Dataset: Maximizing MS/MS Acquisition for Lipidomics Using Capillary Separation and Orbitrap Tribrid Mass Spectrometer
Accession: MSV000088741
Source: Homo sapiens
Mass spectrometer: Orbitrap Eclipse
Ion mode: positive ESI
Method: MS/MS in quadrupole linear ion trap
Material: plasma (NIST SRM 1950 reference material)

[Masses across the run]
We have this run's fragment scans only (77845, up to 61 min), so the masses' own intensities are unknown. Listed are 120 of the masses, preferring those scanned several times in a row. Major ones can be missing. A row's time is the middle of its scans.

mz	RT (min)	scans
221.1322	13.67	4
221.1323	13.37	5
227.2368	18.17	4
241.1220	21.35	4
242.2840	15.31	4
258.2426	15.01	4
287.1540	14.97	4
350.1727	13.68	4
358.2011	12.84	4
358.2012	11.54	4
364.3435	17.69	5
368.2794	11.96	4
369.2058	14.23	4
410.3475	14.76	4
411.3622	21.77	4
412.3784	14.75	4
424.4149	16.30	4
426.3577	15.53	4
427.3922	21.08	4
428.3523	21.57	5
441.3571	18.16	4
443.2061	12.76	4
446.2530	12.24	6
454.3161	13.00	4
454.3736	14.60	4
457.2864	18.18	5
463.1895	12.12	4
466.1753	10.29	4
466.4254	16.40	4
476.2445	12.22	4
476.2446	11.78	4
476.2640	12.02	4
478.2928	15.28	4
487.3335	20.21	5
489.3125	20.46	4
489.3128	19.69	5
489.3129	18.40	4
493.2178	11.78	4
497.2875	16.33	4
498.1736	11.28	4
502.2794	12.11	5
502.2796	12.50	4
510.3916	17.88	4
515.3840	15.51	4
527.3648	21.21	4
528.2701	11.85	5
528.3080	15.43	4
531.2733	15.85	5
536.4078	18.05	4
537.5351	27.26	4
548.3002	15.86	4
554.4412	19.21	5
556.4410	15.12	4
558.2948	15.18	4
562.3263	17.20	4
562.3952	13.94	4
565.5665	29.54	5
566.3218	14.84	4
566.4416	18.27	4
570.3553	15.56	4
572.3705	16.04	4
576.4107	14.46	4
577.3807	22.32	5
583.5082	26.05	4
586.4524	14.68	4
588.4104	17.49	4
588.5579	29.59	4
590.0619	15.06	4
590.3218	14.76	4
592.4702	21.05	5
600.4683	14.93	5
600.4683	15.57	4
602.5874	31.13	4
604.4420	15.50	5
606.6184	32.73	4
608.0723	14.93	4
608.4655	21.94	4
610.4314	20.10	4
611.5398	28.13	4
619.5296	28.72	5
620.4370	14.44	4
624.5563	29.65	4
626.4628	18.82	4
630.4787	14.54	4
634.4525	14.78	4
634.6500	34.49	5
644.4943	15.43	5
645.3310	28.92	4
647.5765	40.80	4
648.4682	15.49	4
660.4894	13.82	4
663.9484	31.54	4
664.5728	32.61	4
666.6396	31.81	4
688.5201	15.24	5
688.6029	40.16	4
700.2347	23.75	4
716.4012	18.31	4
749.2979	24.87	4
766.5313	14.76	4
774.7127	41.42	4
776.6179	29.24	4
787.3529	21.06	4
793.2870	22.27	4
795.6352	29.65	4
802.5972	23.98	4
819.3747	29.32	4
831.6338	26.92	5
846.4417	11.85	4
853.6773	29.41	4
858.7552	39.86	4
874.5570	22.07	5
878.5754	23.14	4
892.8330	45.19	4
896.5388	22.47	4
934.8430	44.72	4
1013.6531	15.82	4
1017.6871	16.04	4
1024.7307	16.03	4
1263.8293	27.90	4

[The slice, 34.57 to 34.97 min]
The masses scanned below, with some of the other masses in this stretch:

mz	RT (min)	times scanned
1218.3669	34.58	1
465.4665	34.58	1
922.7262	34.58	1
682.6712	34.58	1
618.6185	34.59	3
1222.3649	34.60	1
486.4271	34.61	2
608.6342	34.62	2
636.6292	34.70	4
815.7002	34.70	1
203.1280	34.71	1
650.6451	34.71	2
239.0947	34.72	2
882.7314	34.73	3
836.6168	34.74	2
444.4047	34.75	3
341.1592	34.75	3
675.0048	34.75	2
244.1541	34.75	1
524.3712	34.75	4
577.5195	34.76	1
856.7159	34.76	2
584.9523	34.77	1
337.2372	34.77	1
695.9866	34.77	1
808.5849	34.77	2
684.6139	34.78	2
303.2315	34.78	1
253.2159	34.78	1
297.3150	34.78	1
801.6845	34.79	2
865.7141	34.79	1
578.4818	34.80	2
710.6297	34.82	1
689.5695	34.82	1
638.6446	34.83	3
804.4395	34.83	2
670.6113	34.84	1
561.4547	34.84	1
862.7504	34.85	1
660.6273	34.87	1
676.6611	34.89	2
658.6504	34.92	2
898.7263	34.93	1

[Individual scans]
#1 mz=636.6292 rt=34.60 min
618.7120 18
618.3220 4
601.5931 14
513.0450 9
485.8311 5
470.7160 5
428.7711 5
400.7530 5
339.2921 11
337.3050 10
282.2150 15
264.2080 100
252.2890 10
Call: Tentative composition C41H82NO3+.
Peaks:
  264.2080 C17H28O2+•

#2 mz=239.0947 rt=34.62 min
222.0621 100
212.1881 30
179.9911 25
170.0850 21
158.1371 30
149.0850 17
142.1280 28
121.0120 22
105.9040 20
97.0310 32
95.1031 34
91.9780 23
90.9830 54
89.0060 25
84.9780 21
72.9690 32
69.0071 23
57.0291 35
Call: Unknown.

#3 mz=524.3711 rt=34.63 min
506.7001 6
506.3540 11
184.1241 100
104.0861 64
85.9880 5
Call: Tentative composition C26H55NO7P+. A better scan would help confirm this.
Peaks:
  85.9880 C2NO3+

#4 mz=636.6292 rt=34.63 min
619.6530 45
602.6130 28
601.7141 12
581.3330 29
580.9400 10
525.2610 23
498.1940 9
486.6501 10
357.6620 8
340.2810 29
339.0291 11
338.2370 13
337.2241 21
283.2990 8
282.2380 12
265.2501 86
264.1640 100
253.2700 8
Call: Tentative composition C41H82NO3+. Much of the strong signal is not assigned to this ion.

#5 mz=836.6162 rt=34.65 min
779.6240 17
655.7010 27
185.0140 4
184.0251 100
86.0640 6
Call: Tentative composition C48H87NO8P+.

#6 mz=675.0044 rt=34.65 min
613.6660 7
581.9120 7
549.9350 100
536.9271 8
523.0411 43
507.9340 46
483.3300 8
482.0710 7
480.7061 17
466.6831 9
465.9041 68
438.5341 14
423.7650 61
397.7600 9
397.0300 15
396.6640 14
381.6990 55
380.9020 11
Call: Reads as inorganic or metal-containing ion.

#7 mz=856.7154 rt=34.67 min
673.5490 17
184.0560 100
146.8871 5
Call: Tentative composition C50H99NO7P+. A better scan would help confirm this.

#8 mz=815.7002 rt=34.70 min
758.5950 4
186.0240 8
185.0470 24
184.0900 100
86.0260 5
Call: Ion formula C47H96N2O6P+; adduct and structure open. A better scan would help confirm this.

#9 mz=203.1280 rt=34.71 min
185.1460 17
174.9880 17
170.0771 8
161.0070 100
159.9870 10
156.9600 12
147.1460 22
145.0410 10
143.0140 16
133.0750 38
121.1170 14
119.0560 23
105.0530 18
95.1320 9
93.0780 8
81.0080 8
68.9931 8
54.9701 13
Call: Tentative composition C10H19O4+. A better scan would help confirm this. Much of the strong signal is not assigned to this ion.

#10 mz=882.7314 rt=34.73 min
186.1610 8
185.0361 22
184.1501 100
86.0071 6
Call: Tentative composition C52H101NO7P+. A better scan would help confirm this. Much of the strong signal is not assigned to this ion.

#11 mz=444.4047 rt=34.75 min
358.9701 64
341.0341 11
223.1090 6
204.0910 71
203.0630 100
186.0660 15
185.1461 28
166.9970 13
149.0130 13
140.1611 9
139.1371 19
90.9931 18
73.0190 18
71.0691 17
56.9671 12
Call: Tentative composition C26H54NO4+. Much of the strong signal is not assigned to this ion.

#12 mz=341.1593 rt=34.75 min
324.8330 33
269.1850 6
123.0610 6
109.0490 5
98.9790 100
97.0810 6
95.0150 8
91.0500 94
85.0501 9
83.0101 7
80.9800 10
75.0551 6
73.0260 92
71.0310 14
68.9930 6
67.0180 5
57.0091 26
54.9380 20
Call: Unassigned.

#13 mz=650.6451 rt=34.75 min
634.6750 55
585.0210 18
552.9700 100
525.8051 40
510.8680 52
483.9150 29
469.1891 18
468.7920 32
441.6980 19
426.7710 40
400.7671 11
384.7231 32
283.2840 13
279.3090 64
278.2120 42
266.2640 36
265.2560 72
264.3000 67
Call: Tentative composition C42H84NO3+. Much of the strong signal is not assigned to this ion.

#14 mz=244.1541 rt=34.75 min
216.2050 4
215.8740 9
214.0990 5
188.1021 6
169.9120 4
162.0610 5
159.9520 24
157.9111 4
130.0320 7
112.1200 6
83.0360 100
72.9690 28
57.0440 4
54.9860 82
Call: Tentative composition C12H22NO4+. Much of the strong signal is not assigned to this ion.

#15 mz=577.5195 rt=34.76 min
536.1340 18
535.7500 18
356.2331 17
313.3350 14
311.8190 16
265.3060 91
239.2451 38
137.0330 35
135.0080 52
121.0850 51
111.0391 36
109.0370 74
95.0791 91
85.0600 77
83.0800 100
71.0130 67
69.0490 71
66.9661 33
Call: Unassigned.

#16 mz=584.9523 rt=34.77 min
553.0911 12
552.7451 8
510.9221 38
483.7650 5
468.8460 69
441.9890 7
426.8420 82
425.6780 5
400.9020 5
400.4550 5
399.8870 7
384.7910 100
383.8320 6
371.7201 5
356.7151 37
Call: Reads as inorganic or metal-containing ion.

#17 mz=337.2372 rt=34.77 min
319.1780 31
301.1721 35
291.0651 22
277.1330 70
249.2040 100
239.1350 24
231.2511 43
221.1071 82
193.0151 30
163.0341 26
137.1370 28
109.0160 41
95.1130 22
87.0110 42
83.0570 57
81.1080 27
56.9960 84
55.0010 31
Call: Tentative composition C20H33O4+.

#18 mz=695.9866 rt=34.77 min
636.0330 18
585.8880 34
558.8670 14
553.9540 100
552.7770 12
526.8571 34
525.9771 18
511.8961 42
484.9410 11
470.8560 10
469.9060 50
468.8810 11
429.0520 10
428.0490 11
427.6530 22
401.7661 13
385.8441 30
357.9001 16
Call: Reads as inorganic or metal-containing ion.

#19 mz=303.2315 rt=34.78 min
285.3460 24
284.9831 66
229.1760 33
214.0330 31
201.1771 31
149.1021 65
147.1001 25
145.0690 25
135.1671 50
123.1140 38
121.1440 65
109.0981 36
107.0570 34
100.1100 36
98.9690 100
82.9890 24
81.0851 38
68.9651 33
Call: Tentative composition C20H31O2+. Much of the strong signal is not assigned to this ion.

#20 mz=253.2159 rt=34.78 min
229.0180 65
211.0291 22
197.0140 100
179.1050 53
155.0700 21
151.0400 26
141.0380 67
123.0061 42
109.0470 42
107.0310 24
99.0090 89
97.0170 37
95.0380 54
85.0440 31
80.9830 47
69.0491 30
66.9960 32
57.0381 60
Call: Unassigned.

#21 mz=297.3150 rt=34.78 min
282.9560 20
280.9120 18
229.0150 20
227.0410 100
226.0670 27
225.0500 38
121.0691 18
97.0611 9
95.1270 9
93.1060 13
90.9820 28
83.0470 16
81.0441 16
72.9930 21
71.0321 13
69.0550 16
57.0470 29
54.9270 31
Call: Unassigned.

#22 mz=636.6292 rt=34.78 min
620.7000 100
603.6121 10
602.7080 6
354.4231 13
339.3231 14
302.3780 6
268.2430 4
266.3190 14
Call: Tentative composition C41H82NO3+. A better scan would help confirm this. Much of the strong signal is not assigned to this ion.

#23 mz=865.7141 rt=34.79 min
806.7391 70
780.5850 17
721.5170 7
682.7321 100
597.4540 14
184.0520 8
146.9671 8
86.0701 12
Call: Ion formula C49H99N2NaO6P+; adduct and structure open. This ion alone may not settle the call.

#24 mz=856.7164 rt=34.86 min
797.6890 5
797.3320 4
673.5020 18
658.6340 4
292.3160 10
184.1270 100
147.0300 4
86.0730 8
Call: Tentative composition C50H99NO7P+. A better scan would help confirm this. Much of the strong signal is not assigned to this ion.

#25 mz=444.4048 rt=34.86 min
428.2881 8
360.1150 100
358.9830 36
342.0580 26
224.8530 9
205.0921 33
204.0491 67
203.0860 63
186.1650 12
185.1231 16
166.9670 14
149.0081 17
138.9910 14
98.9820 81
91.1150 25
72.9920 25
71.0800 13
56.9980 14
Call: Tentative composition C26H54NO4+. Much of the strong signal is not assigned to this ion.

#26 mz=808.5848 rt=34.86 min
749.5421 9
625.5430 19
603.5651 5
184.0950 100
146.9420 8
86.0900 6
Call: Tentative composition C46H83NO8P+.

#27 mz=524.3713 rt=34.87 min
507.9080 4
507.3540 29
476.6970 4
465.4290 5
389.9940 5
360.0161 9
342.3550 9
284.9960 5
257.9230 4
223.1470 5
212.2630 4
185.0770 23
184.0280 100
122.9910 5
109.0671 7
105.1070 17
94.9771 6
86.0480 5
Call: Tentative composition C26H55NO7P+.
Peaks:
  184.0280 C8H9O3P+•
  223.1470 C17H19+

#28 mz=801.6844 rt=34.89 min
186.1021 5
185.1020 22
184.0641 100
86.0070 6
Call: Tentative composition C46H94N2O6P+. A better scan would help confirm this.

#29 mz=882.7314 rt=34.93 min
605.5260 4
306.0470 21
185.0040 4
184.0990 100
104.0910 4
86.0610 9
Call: Tentative composition C52H101NO7P+. A better scan would help confirm this. Much of the strong signal is not assigned to this ion.

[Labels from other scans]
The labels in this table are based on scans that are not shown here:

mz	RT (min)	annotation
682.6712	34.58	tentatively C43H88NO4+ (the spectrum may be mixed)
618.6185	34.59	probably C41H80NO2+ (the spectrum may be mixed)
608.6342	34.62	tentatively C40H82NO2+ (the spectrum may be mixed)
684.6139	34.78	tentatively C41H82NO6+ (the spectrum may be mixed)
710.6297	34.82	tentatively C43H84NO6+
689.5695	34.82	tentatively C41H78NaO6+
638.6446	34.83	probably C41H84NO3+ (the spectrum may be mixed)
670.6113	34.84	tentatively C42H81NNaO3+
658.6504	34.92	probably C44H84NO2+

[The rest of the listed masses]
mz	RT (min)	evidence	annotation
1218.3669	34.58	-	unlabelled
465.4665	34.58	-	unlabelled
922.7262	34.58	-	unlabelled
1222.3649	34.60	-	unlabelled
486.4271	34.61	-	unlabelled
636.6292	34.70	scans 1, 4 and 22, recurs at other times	tentatively C41H82NO3+ (perhaps background, or a peak's tail)
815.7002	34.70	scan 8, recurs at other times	probably C47H96N2O6P+ (perhaps background, or a peak's tail)
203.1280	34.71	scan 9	tentatively C10H19O4+ (the spectrum may be mixed)
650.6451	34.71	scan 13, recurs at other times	tentatively C42H84NO3+ (the spectrum may be mixed) (perhaps background, or a peak's tail)
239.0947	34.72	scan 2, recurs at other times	unlabelled (perhaps background, or a peak's tail)
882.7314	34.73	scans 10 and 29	tentatively C52H101NO7P+ (the spectrum may be mixed)
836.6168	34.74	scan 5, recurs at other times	tentatively C48H87NO8P+ (perhaps background, or a peak's tail)
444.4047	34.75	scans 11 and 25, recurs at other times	tentatively C26H54NO4+ (the spectrum may be mixed) (perhaps background, or a peak's tail)
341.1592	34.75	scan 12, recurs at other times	unlabelled (perhaps background, or a peak's tail)
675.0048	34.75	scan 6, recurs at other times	probably an inorganic or metal-containing ion (perhaps background, or a peak's tail)
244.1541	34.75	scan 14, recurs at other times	tentatively C12H22NO4+ (the spectrum may be mixed) (perhaps background, or a peak's tail)
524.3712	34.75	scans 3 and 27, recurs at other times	tentatively C26H55NO7P+ (perhaps background, or a peak's tail)
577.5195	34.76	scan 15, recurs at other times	unlabelled (perhaps background, or a peak's tail)
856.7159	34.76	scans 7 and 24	tentatively C50H99NO7P+
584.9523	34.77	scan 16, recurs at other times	probably an inorganic or metal-containing ion (perhaps background, or a peak's tail)
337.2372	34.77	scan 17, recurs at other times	tentatively C20H33O4+ (perhaps background, or a peak's tail)
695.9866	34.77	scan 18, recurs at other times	probably an inorganic or metal-containing ion (perhaps background, or a peak's tail)
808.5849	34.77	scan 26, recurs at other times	tentatively C46H83NO8P+ (perhaps background, or a peak's tail)
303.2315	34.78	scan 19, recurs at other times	tentatively C20H31O2+ (the spectrum may be mixed) (perhaps background, or a peak's tail)
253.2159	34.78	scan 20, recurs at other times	unlabelled (perhaps background, or a peak's tail)
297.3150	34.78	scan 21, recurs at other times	unlabelled (perhaps background, or a peak's tail)
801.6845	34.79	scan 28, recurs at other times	tentatively C46H94N2O6P+ (perhaps background, or a peak's tail)
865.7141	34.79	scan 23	probably C49H99N2NaO6P+
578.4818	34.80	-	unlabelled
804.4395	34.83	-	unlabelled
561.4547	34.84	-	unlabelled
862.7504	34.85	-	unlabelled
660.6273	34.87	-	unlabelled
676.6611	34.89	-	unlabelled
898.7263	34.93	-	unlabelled